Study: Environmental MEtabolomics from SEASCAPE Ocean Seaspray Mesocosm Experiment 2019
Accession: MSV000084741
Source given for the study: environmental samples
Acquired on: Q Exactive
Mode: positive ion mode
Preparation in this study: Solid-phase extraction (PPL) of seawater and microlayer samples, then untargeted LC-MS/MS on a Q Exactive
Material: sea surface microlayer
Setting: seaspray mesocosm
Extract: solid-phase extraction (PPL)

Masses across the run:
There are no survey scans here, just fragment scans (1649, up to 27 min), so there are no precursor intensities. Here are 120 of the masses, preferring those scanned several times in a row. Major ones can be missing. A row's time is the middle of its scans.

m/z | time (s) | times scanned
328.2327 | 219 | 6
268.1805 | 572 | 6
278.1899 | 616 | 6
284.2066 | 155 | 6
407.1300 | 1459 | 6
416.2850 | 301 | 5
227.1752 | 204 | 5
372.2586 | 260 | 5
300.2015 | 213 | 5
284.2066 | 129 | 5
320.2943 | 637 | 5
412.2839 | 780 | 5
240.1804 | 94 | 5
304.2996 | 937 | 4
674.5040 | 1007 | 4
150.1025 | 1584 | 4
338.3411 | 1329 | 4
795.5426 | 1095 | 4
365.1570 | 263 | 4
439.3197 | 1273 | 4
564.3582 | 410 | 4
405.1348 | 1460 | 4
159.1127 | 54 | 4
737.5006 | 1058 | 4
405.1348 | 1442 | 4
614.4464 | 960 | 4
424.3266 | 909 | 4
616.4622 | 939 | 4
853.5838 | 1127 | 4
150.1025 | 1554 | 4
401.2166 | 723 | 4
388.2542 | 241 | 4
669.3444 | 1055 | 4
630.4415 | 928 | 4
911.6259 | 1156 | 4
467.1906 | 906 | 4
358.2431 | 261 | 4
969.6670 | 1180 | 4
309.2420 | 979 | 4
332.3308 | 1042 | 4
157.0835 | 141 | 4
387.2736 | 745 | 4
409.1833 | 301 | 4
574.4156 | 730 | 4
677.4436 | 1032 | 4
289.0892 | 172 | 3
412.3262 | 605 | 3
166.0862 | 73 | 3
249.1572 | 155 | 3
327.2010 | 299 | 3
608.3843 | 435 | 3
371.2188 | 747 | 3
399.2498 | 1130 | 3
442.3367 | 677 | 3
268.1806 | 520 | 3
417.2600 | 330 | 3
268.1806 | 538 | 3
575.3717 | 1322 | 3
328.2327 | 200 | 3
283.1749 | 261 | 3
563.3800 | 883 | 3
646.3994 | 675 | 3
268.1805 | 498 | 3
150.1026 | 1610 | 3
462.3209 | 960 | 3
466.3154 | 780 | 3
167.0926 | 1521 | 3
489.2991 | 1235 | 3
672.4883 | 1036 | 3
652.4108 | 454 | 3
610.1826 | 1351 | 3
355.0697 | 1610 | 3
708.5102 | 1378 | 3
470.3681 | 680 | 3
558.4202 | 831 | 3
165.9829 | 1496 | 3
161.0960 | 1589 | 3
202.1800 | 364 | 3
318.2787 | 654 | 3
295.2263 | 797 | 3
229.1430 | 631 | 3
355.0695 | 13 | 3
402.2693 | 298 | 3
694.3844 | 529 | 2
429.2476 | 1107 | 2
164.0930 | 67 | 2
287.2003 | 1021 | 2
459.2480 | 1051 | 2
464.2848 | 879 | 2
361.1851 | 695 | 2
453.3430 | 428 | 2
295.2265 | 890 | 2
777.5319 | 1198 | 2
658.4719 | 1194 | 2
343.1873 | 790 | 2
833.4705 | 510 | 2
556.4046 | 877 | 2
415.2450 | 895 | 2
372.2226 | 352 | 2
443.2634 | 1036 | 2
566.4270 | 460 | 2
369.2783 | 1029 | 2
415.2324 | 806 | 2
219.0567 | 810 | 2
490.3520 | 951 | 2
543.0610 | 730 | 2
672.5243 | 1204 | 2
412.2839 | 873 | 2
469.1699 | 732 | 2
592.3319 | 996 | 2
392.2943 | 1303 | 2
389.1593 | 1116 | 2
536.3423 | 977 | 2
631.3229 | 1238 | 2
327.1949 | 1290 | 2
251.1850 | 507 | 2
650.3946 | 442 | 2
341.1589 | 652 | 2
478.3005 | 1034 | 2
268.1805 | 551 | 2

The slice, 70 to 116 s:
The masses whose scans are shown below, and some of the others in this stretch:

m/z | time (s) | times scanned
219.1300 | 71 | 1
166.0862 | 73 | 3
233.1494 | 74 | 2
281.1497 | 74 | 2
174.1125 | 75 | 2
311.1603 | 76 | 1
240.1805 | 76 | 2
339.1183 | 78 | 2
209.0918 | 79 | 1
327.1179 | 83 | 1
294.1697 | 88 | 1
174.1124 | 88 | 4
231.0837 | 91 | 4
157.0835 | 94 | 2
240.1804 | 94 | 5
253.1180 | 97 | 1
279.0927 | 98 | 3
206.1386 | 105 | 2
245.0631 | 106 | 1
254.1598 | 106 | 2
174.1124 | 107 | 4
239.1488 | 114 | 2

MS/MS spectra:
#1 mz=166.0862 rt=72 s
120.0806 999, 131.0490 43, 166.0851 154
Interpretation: Peaks explained: 131.0490 C9H7O+, 120.0806 C8H10N+. [M+H]+ of Phenylalanine (C9H11NO2); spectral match. c1cccc(CC(N)C(=O)O)c1

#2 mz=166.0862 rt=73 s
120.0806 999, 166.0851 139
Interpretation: Putatively Phenylalanine (C9H11NO2, [M+H]+): NC(Cc1ccccc1)C(=O)O

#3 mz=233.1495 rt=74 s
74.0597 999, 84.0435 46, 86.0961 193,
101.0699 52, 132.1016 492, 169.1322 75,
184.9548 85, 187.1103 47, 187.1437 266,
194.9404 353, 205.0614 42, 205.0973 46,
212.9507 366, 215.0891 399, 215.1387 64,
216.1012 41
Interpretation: Fragments: 187.1437 C9H19N2O2+, 132.1016 C6H14NO2+, 86.0961 C5H12N+, 74.0597 C3H8NO+. Ion C10H21N2O4+, likely [M+H]+ of C10H20N2O4; structure open. Estimated probability 0.95. Likely class: Carboxylic acids and derivatives.

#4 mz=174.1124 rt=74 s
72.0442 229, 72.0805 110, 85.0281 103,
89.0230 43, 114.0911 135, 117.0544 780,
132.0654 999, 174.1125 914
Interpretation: Fragment formulas: 132.0654 C5H10NO3+, 117.0544 C5H9O3+, 114.0911 C6H12NO+, 85.0281 C4H5O2+, 72.0805 C4H10N+, 72.0442 C3H6NO+. Ion C8H16NO3+, likely [M+H]+ of C8H15NO3; structure open. Estimated probability 0.73.
Possible structures for C8H15NO3 [M+H]+ (probability):
  methyl 2-propan-2-yl-1,2-oxazolidine-5-carboxylate, COC(=O)C1CCN(C(C)C)O1 0.17
  something else 0.83

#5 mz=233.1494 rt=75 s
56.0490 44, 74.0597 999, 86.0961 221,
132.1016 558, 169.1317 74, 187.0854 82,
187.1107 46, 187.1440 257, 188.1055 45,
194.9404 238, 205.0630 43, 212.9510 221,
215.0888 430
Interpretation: Ion C10H21N2O4+, likely [M+H]+ of C10H20N2O4; structure open. Estimated probability 0.92. Likely class: Carboxylic acids and derivatives. A better scan would help confirm this.

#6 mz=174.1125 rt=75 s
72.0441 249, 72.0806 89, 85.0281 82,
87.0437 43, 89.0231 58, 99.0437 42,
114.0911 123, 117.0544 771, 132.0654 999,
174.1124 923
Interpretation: Peaks explained: 132.0654 C5H10NO3+, 117.0544 C5H9O3+, 114.0911 C6H12NO+, 72.0441 C3H6NO+. Ion C8H16NO3+, likely [M+H]+ of C8H15NO3; structure open. Estimated probability 0.73.
Possible structures for C8H15NO3 [M+H]+ (probability):
  methyl 2-propan-2-yl-1,2-oxazolidine-5-carboxylate, COC(=O)C1CCN(C(C)C)O1 0.17
  something else 0.83

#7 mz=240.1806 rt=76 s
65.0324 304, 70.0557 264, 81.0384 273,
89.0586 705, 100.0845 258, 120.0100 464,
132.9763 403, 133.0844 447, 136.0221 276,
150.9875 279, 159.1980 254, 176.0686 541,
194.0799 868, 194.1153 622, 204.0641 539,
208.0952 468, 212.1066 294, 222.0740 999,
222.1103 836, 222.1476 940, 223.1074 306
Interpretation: Tentative composition C10H26NO5+. A better scan would help confirm this.

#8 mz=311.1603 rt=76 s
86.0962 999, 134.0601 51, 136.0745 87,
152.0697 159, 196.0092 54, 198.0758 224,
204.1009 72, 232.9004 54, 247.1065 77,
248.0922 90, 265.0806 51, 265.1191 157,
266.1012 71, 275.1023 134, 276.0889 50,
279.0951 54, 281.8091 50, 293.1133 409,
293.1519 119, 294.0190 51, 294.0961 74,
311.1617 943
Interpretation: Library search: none. No confident formula. Precursor loses C2H6O to 265.1191. By mass alone: 86.0962 C5H12N+. Commonly read as 86.0962 (leucine or isoleucine immonium), though other structures fit.

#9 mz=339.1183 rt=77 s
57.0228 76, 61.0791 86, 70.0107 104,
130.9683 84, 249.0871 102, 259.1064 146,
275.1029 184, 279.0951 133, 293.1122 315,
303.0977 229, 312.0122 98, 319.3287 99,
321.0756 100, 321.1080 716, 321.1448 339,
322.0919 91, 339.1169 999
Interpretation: Ion C15H19N2O7+, likely [M+H]+ of C15H18N2O7; structure open. Estimated probability 0.76.

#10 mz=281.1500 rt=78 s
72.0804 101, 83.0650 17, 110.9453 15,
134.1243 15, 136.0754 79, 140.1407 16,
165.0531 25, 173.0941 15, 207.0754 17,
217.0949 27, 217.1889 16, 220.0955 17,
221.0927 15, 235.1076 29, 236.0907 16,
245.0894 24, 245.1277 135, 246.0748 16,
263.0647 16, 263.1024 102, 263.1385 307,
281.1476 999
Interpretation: Assigned ions: 263.1385 C14H19N2O3+, 245.1277 C14H17N2O2+, 136.0754 C8H10NO+, 72.0804 C4H10N+. Composition C14H21N2O4+; not identified further. Estimated probability 1.00. Likely class: Carboxylic acids and derivatives.

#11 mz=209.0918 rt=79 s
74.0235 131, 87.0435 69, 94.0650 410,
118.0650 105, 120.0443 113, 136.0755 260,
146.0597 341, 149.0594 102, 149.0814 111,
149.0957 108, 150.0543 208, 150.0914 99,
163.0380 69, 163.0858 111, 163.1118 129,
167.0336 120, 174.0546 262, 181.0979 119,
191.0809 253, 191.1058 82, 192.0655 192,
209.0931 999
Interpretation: Fragment formulas: 174.0546 C10H8NO2+, 146.0597 C9H8NO+, 136.0755 C8H10NO+, 94.0650 C6H8N+. [M+H]+ of C10H12N2O3: Kynurenine, Nc1ccccc1C(=O)CC(N)C(=O)O. Estimated probability 0.95.
Possible structures for C10H12N2O3 [M+H]+ (probability):
  Kynurenine, Nc1ccccc1C(=O)CC(N)C(=O)O 0.95
  something else 0.05

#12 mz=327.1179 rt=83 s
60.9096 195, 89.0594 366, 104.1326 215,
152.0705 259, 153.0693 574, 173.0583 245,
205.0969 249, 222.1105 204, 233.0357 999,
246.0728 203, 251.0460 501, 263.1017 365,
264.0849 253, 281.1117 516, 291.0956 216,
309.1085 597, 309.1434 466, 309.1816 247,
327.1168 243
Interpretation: Tentative composition C14H19N2O7+. Another ion of the same compound would help confirm this.

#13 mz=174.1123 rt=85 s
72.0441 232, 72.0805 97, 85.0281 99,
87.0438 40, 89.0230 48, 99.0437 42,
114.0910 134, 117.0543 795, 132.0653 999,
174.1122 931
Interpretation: Assigned product ions: 132.0653 C5H10NO3+, 117.0543 C5H9O3+, 114.0910 C6H12NO+, 72.0441 C3H6NO+. Ion C8H16NO3+, likely [M+H]+ of C8H15NO3; structure open. Estimated probability 0.73.
Possible structures for C8H15NO3 [M+H]+ (probability):
  methyl 2-propan-2-yl-1,2-oxazolidine-5-carboxylate, COC(=O)C1CCN(C(C)C)O1 0.17
  something else 0.83

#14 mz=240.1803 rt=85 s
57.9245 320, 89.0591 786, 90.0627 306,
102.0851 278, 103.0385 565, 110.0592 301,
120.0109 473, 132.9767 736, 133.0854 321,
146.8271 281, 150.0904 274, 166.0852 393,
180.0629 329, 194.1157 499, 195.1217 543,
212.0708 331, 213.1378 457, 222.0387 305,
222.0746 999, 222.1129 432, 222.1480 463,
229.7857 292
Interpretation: Tentative composition C10H26NO5+. A better scan would help confirm this.

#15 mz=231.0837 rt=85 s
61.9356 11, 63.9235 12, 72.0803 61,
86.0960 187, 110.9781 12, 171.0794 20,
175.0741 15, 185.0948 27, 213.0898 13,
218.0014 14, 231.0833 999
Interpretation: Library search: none. No confident formula. By mass alone: 72.0803 C4H10N+.

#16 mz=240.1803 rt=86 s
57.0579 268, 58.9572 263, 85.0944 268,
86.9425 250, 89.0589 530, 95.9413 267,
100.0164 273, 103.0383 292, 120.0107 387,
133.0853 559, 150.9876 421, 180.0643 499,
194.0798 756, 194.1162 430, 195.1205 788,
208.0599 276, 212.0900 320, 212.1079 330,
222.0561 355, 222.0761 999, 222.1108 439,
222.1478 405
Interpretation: Tentative composition C10H26NO5+. A better scan would help confirm this.

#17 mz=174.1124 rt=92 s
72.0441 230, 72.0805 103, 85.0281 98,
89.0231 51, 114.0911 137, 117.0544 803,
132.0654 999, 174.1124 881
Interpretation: Assigned product ions: 132.0654 C5H10NO3+, 117.0544 C5H9O3+, 114.0911 C6H12NO+, 72.0441 C3H6NO+. Ion C8H16NO3+, likely [M+H]+ of C8H15NO3; structure open. Estimated probability 0.73.
Possible structures for C8H15NO3 [M+H]+ (probability):
  methyl 2-propan-2-yl-1,2-oxazolidine-5-carboxylate, COC(=O)C1CCN(C(C)C)O1 0.17
  something else 0.83

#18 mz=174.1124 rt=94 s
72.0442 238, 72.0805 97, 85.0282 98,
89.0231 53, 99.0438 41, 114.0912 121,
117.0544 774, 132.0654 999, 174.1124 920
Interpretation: Assigned ions: 132.0654 C5H10NO3+, 117.0544 C5H9O3+, 114.0912 C6H12NO+, 85.0282 C4H5O2+, 72.0805 C4H10N+, 72.0442 C3H6NO+. Ion C8H16NO3+, likely [M+H]+ of C8H15NO3; structure open. Estimated probability 0.73.
Possible structures for C8H15NO3 [M+H]+ (probability):
  methyl 2-propan-2-yl-1,2-oxazolidine-5-carboxylate, COC(=O)C1CCN(C(C)C)O1 0.17
  something else 0.83

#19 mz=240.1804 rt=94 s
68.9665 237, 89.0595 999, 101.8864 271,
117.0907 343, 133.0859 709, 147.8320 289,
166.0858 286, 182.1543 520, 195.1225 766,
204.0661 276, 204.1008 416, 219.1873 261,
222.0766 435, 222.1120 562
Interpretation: Composition C10H26NO5+; not identified further. A better scan would help confirm this.

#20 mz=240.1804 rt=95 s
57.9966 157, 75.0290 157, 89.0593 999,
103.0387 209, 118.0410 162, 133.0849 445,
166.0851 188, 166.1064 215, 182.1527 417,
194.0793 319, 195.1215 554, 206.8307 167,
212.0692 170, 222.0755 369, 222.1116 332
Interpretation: Composition C10H26NO5+; not identified further. A better scan would help confirm this.

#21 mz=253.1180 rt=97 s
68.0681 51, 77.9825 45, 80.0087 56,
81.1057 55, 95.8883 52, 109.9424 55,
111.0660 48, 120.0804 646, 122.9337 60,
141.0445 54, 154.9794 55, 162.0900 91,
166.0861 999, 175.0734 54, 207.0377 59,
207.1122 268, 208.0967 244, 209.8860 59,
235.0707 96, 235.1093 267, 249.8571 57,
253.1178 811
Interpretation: Tentative composition C12H17N2O4+. The call may need more than this one scan. Estimated probability 0.77.
Possible structures for C12H16N2O4 [M+H]+ (probability):
  H-Phe-Ser-OH, NC(Cc1ccccc1)C(=O)NC(CO)C(=O)O 0.43
  something else 0.57

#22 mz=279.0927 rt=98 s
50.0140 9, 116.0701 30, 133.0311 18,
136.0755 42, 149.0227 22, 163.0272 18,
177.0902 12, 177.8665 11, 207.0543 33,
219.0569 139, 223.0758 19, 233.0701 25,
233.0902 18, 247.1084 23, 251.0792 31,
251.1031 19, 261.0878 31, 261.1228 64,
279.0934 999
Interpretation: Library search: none. No confident formula. By mass alone: 136.0755 C8H10NO+, 116.0701 C5H10NO2+. Commonly read as 136.0755 (tyrosine immonium), though other structures fit.

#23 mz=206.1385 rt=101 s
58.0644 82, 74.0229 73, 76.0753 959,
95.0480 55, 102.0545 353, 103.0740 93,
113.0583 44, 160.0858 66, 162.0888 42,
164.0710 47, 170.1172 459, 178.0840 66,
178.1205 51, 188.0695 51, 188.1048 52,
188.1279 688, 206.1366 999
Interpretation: Assigned product ions: 188.1279 C9H18NO3+, 170.1172 C9H16NO2+, 76.0753 C3H10NO+. Dexpanthenol, C9H19NO4, [M+H]+, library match (level 2). SMILES C(O)C(C)(C)C(O)C(=O)NCCCO

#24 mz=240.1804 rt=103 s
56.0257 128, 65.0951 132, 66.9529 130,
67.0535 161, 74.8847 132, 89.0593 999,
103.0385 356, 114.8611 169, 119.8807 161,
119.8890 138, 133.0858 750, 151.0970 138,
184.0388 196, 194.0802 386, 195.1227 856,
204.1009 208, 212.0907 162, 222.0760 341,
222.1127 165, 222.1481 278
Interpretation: Composition C10H26NO5+; not identified further. A better scan would help confirm this.

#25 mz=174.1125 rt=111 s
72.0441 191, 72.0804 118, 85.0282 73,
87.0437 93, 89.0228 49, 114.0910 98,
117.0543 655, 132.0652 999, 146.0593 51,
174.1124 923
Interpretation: Peaks explained: 132.0652 C5H10NO3+, 117.0543 C5H9O3+, 72.0441 C3H6NO+. Ion C8H16NO3+, likely [M+H]+ of C8H15NO3; structure open. Estimated probability 0.73.
Possible structures for C8H15NO3 [M+H]+ (probability):
  methyl 2-propan-2-yl-1,2-oxazolidine-5-carboxylate, COC(=O)C1CCN(C(C)C)O1 0.17
  something else 0.83

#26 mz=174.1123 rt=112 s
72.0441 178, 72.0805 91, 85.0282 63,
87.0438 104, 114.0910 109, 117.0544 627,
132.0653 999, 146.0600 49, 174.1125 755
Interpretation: Assigned ions: 132.0653 C5H10NO3+, 117.0544 C5H9O3+. Ion C8H16NO3+, likely [M+H]+ of C8H15NO3; structure open. Estimated probability 0.73.
Possible structures for C8H15NO3 [M+H]+ (probability):
  methyl 2-propan-2-yl-1,2-oxazolidine-5-carboxylate, COC(=O)C1CCN(C(C)C)O1 0.17
  something else 0.83

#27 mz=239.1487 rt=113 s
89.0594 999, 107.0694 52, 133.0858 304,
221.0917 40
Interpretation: [M+H]+ of C10H22O6, probably pentaethylene glycol, OCCOCCOCCOCCOCCO. Estimated probability 0.88. Likely class: Organooxygen compounds.
Possible structures for C10H22O6 [M+H]+ (probability):
  pentaethylene glycol, OCCOCCOCCOCCOCCO 0.88
  something else 0.12

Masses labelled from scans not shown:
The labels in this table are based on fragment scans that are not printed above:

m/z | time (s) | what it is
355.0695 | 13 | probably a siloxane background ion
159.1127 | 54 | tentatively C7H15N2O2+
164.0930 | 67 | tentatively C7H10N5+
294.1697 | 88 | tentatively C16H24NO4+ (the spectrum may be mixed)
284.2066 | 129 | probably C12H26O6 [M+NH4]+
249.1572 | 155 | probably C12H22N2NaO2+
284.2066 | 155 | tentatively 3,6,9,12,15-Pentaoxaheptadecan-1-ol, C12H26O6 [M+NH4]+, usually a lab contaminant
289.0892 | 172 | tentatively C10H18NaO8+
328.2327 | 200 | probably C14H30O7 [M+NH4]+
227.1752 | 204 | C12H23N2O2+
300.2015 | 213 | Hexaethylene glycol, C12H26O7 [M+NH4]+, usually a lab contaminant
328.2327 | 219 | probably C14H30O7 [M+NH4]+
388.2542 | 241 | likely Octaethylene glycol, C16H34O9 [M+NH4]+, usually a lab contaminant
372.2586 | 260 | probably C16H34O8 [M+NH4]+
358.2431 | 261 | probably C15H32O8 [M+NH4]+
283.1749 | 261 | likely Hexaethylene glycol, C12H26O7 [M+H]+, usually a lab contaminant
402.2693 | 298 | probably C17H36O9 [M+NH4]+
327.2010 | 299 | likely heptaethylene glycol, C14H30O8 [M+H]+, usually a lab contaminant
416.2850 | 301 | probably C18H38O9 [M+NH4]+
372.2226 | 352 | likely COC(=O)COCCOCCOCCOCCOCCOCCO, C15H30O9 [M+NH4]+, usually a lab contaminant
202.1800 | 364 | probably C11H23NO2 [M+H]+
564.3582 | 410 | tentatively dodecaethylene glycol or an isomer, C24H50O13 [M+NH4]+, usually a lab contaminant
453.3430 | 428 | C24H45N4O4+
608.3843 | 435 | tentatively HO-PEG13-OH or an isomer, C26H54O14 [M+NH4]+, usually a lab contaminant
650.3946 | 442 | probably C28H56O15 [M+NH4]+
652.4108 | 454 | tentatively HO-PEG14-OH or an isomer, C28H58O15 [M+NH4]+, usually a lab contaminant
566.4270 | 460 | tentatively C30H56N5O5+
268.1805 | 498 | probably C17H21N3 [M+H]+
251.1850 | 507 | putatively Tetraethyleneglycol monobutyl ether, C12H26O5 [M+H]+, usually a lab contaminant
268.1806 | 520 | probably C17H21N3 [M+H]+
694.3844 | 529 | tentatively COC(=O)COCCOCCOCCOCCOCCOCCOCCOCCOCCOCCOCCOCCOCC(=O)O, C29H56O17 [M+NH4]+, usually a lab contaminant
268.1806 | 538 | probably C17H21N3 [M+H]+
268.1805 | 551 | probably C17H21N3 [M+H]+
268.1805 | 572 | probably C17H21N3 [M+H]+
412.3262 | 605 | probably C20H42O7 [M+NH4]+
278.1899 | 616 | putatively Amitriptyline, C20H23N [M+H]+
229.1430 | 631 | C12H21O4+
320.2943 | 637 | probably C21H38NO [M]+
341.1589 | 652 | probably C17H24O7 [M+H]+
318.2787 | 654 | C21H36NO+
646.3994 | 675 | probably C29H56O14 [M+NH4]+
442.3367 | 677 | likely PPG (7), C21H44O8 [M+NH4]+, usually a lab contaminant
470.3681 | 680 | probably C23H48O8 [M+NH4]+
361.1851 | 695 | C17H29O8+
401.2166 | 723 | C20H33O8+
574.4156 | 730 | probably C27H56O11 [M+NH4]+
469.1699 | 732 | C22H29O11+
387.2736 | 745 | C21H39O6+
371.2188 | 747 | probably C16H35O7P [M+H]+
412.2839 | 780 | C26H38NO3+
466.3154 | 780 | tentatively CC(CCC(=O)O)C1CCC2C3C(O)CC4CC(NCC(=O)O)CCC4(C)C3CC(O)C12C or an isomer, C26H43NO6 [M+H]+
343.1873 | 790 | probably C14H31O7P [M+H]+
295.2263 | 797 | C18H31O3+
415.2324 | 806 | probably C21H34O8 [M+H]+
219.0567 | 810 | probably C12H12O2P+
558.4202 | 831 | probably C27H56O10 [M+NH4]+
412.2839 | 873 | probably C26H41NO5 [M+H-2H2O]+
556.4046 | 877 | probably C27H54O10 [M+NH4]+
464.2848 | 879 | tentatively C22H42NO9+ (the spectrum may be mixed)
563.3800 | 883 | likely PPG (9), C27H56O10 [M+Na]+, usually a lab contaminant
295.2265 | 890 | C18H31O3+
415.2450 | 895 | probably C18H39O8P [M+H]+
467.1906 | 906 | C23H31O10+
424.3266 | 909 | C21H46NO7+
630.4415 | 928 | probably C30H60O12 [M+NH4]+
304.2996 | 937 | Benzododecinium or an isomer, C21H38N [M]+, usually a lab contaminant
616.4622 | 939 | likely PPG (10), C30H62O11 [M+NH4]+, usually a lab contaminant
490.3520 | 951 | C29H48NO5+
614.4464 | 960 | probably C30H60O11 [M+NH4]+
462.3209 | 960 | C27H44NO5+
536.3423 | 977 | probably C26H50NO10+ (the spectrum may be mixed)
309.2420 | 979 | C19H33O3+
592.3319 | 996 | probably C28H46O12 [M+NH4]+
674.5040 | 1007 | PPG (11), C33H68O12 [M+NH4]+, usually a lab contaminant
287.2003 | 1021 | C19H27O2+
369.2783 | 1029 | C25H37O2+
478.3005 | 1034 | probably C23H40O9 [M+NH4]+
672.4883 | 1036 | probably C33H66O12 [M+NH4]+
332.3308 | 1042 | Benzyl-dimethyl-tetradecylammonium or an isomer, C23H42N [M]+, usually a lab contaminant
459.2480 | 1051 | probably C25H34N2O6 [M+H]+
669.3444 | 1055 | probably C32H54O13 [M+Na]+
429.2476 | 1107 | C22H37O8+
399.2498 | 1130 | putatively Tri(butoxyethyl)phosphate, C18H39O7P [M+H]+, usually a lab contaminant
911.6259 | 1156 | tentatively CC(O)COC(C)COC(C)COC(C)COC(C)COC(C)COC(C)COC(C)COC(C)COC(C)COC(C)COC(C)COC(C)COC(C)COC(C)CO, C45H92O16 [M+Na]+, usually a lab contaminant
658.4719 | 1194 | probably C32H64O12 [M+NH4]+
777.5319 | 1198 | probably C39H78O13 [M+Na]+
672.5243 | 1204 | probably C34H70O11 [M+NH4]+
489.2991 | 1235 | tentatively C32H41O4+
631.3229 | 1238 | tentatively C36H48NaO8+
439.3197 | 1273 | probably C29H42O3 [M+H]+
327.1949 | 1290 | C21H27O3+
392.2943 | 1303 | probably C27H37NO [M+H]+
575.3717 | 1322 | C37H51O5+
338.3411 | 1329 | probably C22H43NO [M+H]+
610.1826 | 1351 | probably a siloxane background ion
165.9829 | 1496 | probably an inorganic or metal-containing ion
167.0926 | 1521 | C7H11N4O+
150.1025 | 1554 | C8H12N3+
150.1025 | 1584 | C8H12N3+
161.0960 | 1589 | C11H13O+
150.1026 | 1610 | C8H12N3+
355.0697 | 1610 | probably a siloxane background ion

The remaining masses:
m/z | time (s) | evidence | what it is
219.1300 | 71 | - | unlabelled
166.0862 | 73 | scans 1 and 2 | putatively Phenylalanine, C9H11NO2 [M+H]+
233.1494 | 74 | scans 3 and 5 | probably C10H20N2O4 [M+H]+
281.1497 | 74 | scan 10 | C14H21N2O4+
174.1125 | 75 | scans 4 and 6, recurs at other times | probably C8H15NO3 [M+H]+ (perhaps background, or a peak's tail)
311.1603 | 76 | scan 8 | unlabelled
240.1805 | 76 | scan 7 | tentatively C10H26NO5+
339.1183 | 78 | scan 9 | probably C15H18N2O7 [M+H]+
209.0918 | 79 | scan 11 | Kynurenine, C10H12N2O3 [M+H]+
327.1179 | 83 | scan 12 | tentatively C14H19N2O7+
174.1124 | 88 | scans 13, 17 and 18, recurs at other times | probably C8H15NO3 [M+H]+ (perhaps background, or a peak's tail)
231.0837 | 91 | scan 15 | unlabelled
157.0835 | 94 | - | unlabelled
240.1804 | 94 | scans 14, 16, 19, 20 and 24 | tentatively C10H26NO5+
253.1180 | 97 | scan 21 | tentatively C12H17N2O4+
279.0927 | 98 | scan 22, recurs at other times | unlabelled (perhaps background, or a peak's tail)
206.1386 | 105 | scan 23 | putatively Dexpanthenol, C9H19NO4 [M+H]+
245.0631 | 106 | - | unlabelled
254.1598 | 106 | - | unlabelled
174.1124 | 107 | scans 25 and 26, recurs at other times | probably C8H15NO3 [M+H]+ (perhaps background, or a peak's tail)
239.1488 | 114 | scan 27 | likely pentaethylene glycol, C10H22O6 [M+H]+, usually a lab contaminant
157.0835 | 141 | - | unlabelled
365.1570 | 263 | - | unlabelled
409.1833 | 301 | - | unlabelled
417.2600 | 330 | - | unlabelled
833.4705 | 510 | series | probably an ethoxylated polymer, in a series with steps of C2H4O
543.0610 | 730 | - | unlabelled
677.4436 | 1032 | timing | probably [M+Na]+ of the molecule that gives 672.4883 (C33H66O12)
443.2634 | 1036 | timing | probably [M+H-H2O]+ of the molecule that gives 478.3005 (C23H40O9)
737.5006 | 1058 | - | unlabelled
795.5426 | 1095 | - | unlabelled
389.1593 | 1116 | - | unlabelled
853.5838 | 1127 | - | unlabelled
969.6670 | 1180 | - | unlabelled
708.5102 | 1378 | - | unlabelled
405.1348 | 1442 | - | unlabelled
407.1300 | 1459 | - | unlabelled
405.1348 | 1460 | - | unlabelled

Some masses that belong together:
- At 1034 s, 2 masses probably come from one molecule, C23H40O9: 478.3005 [M+NH4]+ and 443.2634 [M+H-H2O]+.
- At 1036 s, 2 masses probably come from one molecule, C33H66O12: 672.4883 [M+NH4]+ and 677.4436 [M+Na]+.